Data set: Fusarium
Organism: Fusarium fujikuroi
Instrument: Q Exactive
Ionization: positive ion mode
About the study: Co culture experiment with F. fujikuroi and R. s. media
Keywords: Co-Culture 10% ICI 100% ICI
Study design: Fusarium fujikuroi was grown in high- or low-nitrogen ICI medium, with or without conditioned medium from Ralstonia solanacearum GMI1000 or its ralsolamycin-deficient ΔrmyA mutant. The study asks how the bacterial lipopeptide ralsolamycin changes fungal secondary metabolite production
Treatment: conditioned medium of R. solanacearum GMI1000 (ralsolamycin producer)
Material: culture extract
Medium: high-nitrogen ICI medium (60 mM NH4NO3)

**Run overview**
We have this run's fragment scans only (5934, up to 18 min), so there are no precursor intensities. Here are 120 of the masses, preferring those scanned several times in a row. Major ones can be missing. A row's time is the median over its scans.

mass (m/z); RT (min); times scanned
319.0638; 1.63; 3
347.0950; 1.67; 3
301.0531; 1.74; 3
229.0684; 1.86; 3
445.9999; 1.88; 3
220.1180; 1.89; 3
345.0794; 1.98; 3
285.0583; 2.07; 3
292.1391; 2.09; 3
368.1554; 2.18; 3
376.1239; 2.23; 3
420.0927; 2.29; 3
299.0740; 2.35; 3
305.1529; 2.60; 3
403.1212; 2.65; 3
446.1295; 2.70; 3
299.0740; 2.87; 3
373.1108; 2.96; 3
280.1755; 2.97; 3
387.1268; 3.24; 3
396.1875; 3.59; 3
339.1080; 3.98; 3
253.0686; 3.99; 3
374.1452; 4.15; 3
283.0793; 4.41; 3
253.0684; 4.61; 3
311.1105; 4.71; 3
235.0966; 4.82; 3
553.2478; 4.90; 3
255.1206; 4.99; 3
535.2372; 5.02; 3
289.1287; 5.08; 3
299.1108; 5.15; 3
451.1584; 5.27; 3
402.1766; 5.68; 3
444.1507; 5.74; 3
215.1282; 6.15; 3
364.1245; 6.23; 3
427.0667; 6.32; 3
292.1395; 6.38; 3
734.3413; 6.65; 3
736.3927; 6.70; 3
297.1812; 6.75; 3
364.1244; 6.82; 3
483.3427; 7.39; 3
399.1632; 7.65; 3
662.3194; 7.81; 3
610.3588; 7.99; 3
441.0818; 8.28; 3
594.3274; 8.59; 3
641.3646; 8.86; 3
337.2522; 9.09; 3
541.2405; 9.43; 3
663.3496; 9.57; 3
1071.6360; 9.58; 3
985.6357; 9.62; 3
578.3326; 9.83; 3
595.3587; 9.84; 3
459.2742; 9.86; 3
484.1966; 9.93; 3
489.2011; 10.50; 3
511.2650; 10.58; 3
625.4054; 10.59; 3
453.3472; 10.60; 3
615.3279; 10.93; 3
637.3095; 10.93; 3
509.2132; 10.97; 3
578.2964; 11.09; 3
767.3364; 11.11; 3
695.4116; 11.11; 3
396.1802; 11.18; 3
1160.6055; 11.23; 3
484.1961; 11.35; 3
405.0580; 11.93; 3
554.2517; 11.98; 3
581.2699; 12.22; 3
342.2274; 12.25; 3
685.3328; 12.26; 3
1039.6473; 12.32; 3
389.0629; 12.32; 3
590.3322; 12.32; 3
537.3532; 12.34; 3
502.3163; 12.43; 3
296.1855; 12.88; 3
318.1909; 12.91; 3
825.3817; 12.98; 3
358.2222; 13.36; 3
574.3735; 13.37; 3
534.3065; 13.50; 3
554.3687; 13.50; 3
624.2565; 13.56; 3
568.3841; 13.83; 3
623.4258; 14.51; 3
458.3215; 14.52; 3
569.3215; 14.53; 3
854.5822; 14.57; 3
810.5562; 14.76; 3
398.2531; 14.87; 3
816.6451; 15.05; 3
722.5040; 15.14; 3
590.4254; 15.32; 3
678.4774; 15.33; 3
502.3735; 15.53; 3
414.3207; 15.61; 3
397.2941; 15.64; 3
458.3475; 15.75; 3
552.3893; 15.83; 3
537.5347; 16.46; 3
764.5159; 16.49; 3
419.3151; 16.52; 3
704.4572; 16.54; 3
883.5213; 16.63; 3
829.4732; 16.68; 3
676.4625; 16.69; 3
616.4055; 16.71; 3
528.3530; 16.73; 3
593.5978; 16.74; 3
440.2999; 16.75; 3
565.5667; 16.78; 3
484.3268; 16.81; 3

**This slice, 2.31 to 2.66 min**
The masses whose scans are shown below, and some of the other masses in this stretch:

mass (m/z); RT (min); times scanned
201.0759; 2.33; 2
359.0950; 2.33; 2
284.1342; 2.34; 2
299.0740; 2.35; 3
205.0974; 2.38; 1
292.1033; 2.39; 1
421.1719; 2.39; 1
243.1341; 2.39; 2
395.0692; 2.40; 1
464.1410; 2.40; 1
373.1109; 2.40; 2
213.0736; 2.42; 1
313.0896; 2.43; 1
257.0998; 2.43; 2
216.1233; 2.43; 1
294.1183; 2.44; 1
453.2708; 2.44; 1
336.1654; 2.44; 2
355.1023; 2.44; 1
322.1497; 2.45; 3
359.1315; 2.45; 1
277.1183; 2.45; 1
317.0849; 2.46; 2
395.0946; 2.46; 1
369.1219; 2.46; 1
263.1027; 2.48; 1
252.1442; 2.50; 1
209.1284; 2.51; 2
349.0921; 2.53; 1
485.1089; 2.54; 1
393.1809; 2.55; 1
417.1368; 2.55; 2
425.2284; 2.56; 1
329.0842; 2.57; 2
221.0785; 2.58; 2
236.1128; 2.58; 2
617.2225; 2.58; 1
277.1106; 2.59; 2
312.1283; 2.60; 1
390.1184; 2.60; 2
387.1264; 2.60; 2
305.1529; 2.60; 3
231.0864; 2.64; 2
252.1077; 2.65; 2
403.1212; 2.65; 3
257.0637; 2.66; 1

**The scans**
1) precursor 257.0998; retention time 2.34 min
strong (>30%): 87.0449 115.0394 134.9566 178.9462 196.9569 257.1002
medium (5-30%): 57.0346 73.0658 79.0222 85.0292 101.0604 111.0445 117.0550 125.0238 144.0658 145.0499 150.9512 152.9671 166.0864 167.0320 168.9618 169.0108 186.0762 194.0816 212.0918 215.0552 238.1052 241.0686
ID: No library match. No formula scored well. Fragments with one fitting formula: 117.0550 C5H9O3+, 115.0394 C5H7O3+, 101.0604 C5H9O2+, 87.0449 C4H7O2+, 85.0292 C4H5O2+.

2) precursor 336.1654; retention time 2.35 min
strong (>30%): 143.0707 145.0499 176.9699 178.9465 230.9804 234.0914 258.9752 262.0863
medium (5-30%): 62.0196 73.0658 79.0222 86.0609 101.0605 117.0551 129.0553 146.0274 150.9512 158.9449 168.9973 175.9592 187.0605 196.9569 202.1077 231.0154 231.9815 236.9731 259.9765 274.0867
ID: Tentative composition C14H26NO8+. Some main peaks are unassigned, so the spectrum may be mixed.

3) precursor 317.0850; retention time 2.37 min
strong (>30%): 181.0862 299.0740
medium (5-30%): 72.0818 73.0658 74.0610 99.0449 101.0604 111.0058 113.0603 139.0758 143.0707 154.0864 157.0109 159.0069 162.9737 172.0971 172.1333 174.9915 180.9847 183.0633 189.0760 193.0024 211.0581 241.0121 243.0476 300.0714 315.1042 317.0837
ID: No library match. No formula scored well. Fragments with one fitting formula: 113.0603 C6H9O2+, 101.0604 C5H9O2+, 99.0449 C5H7O2+.

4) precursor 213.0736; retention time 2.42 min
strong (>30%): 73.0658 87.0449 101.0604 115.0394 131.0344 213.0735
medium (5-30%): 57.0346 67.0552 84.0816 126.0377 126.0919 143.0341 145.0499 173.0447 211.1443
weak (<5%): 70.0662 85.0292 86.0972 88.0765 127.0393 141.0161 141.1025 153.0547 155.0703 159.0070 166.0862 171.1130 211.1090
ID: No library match. No formula scored well. Fragments with one fitting formula: 131.0344 C5H7O4+, 115.0394 C5H7O3+, 101.0604 C5H9O2+, 87.0449 C4H7O2+, 85.0292 C4H5O2+.

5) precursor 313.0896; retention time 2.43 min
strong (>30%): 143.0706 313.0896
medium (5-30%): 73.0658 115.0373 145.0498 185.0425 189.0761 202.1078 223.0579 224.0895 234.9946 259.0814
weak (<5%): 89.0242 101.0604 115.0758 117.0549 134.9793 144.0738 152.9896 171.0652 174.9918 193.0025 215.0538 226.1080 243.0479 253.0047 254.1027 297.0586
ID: Tentative composition C12H18NaO8+.
Peaks:
  73.0658 C4H9O+
  89.0242 C3H5O3+
  101.0604 C5H9O2+
  115.0373 C3H8NaO3+
  115.0758 C6H11O2+
  117.0549 C5H9O3+
  145.0498 C6H9O4+
  171.0652 C8H11O4+
  185.0425 C6H10NaO5+
  189.0761 C8H13O5+
  215.0538 C7H12NaO6+ (loss of C5H6O2)
  223.0579 C9H12NaO5+ (loss of C3H6O3)
  243.0479 C8H12NaO7+ (loss of C4H6O)
  259.0814 C11H15O7+ (loss of CH3NaO)
  297.0586 C11H14NaO8+ (loss of CH4)
  313.0896 precursor

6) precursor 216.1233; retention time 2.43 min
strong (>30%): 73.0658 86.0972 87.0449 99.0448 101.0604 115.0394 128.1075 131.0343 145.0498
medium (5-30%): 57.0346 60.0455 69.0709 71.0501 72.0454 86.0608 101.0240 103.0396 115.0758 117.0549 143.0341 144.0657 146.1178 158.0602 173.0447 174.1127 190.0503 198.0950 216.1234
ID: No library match. Ranked ion formulas (unconfirmed): C10H18NO4+, score 0.40. Precursor loses C2H2O to 174.1127. Fragments with one fitting formula: 146.1178 C7H16NO2+, 144.0657 C6H10NO3+, 128.1075 C7H14NO+, 117.0549 C5H9O3+, 115.0758 C6H11O2+, 115.0394 C5H7O3+, 103.0396 C4H7O3+, 101.0604 C5H9O2+, 101.0240 C4H5O3+, 99.0448 C5H7O2+, 87.0449 C4H7O2+, 86.0972 C5H12N+, 86.0608 C4H8NO+.

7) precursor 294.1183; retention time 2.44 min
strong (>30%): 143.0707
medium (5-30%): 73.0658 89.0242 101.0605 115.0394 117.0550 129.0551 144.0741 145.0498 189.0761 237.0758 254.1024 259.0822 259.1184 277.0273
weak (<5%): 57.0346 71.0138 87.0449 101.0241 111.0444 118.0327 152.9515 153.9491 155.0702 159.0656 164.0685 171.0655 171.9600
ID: Likely formula C11H16O8 ([M+NH4]+, ion C11H20NO8+).
Peaks:
  73.0658 C4H9O+
  89.0242 C3H5O3+
  101.0605 C5H9O2+
  115.0394 C5H7O3+
  117.0550 C5H9O3+
  129.0551 C6H9O3+
  145.0498 C6H9O4+
  189.0761 C8H13O5+
  259.0822 C11H15O7+ (loss of H2O + NH3)

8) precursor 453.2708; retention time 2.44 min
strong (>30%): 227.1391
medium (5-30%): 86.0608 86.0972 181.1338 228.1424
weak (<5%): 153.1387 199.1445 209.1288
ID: Composition C22H37N4O6+; not identified further. Likely class: Carboxylic acids and derivatives.
Peaks:
  86.0608 C4H8NO+
  86.0972 C5H12N+
  181.1338 C10H17N2O+
  227.1391 C11H19N2O3+

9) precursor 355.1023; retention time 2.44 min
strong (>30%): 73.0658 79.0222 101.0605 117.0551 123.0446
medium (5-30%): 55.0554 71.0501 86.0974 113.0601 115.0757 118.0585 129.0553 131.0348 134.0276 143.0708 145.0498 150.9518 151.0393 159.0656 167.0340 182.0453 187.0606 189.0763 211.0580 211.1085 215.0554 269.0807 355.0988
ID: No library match. No formula scored well. Fragments with one fitting formula: 129.0553 C6H9O3+, 123.0446 C7H7O2+, 117.0551 C5H9O3+, 115.0757 C6H11O2+, 113.0601 C6H9O2+, 101.0605 C5H9O2+, 86.0974 C5H12N+, 71.0501 C4H7O+.

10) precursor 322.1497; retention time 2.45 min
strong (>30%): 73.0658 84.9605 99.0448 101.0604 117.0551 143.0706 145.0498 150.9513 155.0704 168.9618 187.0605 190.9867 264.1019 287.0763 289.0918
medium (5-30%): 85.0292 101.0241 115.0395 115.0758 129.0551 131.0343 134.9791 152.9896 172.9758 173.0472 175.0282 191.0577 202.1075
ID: Tentative composition C13H24NO8+.
Peaks:
  73.0658 C4H9O+
  85.0292 C4H5O2+
  99.0448 C5H7O2+
  101.0241 C4H5O3+
  101.0604 C5H9O2+
  115.0395 C5H7O3+
  115.0758 C6H11O2+
  117.0551 C5H9O3+
  129.0551 C6H9O3+
  131.0343 C5H7O4+
  145.0498 C6H9O4+
  155.0704 C8H11O3+
  173.0472 C10H7NO2+•
  187.0605 C8H11O5+
  191.0577 C10H9NO3+•
  202.1075 C9H16NO4+

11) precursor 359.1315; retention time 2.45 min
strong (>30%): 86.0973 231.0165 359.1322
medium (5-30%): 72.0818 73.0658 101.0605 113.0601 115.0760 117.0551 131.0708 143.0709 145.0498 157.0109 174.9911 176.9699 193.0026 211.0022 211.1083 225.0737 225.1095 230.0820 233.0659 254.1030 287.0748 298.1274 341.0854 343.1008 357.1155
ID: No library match. No formula scored well. Fragments with one fitting formula: 131.0708 C6H11O3+, 117.0551 C5H9O3+, 115.0760 C6H11O2+, 113.0601 C6H9O2+, 101.0605 C5H9O2+, 86.0973 C5H12N+.

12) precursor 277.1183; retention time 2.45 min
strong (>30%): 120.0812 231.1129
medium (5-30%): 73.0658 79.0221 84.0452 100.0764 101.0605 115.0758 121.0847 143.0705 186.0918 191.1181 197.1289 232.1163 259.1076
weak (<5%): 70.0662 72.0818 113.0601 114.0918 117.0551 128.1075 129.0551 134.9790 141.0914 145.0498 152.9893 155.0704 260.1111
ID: [M+H]+ of C14H16N2O4; a weak lead is 3-(5-benzyl-3,6-dioxopiperazin-2-yl)propanoic acid, O=C(O)CCC1NC(=O)C(Cc2ccccc2)NC1=O or something close to it. Likely class: Carboxylic acids and derivatives.
Peaks:
  70.0662 C4H8N+
  73.0658 C4H9O+
  84.0452 C4H6NO+
  100.0764 C5H10NO+
  101.0605 C5H9O2+
  113.0601 C6H9O2+
  115.0758 C6H11O2+
  120.0812 C8H10N+
  129.0551 C6H9O3+
  155.0704 C8H11O3+
  186.0918 C12H12NO+ (loss of C2H5NO3)
  191.1181 C11H15N2O+ (loss of C3H2O3)
  231.1129 C13H15N2O2+ (loss of CH2O2)
  259.1076 C14H15N2O3+ (loss of H2O)

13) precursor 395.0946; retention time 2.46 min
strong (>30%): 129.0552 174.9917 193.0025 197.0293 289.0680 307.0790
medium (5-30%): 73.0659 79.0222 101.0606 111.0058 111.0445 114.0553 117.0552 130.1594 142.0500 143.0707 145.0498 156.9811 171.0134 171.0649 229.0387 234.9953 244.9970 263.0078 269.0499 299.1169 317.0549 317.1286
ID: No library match. No formula scored well. Fragments with one fitting formula: 142.0500 C6H8NO3+, 130.1594 C8H20N+, 129.0552 C6H9O3+, 117.0552 C5H9O3+, 114.0553 C5H8NO2+, 111.0445 C6H7O2+, 101.0606 C5H9O2+.

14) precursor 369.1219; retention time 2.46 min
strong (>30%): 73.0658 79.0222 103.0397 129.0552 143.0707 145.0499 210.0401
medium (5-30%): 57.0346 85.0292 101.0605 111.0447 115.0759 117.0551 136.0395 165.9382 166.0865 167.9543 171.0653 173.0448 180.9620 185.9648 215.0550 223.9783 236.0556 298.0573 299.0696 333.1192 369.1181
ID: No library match. Ranked ion formulas (unconfirmed): C15H21N4O5S+, score 0.22. Fragments with one fitting formula: 129.0552 C6H9O3+, 117.0551 C5H9O3+, 115.0759 C6H11O2+, 111.0447 C6H7O2+, 103.0397 C4H7O3+, 101.0605 C5H9O2+, 85.0292 C4H5O2+.

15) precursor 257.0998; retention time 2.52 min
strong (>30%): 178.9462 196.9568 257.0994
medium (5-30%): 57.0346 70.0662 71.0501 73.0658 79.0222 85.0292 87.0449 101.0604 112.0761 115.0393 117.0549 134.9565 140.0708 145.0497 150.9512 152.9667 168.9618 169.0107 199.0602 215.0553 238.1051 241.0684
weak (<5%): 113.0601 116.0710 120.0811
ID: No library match. No formula scored well. Fragments with one fitting formula: 140.0708 C7H10NO2+, 120.0811 C8H10N+, 117.0549 C5H9O3+, 116.0710 C5H10NO2+, 115.0393 C5H7O3+, 113.0601 C6H9O2+, 112.0761 C6H10NO+, 101.0604 C5H9O2+, 87.0449 C4H7O2+, 85.0292 C4H5O2+.

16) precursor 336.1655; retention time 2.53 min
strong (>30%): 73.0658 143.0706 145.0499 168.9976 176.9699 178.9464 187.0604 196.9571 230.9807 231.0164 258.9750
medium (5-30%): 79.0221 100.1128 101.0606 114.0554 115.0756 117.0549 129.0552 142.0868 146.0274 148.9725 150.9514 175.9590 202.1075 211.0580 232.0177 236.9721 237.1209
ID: Tentative composition C14H26NO8+. Some main peaks are unassigned, so the spectrum may be mixed.

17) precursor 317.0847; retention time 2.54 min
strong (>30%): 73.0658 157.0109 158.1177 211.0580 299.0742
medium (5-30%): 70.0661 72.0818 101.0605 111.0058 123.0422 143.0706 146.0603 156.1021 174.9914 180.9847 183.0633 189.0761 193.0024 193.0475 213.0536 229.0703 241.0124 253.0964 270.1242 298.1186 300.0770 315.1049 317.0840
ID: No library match. No formula scored well. Fragments with one fitting formula: 101.0605 C5H9O2+.

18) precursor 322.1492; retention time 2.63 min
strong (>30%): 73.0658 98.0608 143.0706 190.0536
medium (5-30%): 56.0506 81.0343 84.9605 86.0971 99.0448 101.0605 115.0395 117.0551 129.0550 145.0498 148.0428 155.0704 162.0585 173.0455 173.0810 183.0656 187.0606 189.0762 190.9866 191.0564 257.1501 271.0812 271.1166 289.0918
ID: Tentative composition C13H24NO8+.
Peaks:
  73.0658 C4H9O+
  81.0343 C5H5O+
  99.0448 C5H7O2+
  101.0605 C5H9O2+
  115.0395 C5H7O3+
  117.0551 C5H9O3+
  129.0550 C6H9O3+
  145.0498 C6H9O4+
  155.0704 C8H11O3+
  173.0455 C7H9O5+
  173.0810 C8H13O4+
  187.0606 C8H11O5+
  189.0762 C8H13O5+

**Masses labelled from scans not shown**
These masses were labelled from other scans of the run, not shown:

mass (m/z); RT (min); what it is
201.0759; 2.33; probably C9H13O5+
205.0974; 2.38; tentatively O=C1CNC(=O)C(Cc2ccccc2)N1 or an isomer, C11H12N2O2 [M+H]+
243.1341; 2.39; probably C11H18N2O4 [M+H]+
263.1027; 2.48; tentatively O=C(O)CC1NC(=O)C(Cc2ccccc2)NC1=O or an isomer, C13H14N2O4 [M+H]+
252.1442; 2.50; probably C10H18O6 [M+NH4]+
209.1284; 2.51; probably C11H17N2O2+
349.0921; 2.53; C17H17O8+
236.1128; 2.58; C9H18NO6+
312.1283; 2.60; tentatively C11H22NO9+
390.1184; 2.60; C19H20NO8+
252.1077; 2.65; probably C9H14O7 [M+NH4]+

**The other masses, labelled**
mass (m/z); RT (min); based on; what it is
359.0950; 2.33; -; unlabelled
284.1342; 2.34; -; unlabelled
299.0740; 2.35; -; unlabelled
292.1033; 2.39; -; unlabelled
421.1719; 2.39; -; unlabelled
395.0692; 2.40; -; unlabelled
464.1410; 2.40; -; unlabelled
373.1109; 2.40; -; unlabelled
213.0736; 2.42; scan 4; unlabelled
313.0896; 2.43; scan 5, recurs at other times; tentatively C12H18NaO8+ (perhaps background, or a peak's tail)
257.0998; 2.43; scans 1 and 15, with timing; probably [M+Na]+ of the molecule that gives 252.1442 (C10H18O6)
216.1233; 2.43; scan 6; unlabelled
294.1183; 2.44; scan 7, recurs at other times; probably C11H16O8 [M+NH4]+ (perhaps background, or a peak's tail)
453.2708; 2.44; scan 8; C22H37N4O6+
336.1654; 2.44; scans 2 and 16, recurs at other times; tentatively C14H26NO8+ (the spectrum may be mixed) (perhaps background, or a peak's tail)
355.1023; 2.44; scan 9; unlabelled
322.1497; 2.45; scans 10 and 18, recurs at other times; tentatively C13H24NO8+ (perhaps background, or a peak's tail)
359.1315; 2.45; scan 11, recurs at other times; unlabelled (perhaps background, or a peak's tail)
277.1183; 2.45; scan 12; tentatively 3-(5-benzyl-3,6-dioxopiperazin-2-yl)propanoic acid or an isomer, C14H16N2O4 [M+H]+
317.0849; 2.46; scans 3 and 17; unlabelled
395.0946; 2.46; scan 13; unlabelled
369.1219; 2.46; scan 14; unlabelled
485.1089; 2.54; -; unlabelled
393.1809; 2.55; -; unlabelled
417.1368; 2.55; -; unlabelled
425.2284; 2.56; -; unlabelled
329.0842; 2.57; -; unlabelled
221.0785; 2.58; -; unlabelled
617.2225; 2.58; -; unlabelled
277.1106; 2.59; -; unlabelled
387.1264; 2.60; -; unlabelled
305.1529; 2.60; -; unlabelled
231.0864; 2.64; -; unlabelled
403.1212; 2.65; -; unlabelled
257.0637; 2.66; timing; probably [M+Na]+ of the molecule that gives 252.1077 (C9H14O7)

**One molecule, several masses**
- At 2.50 min, 2 masses probably come from one molecule, C10H18O6: 252.1442 [M+NH4]+ and 257.0998 [M+Na]+.
- At 2.65 min, 2 masses probably come from one molecule, C9H14O7: 252.1077 [M+NH4]+ and 257.0637 [M+Na]+.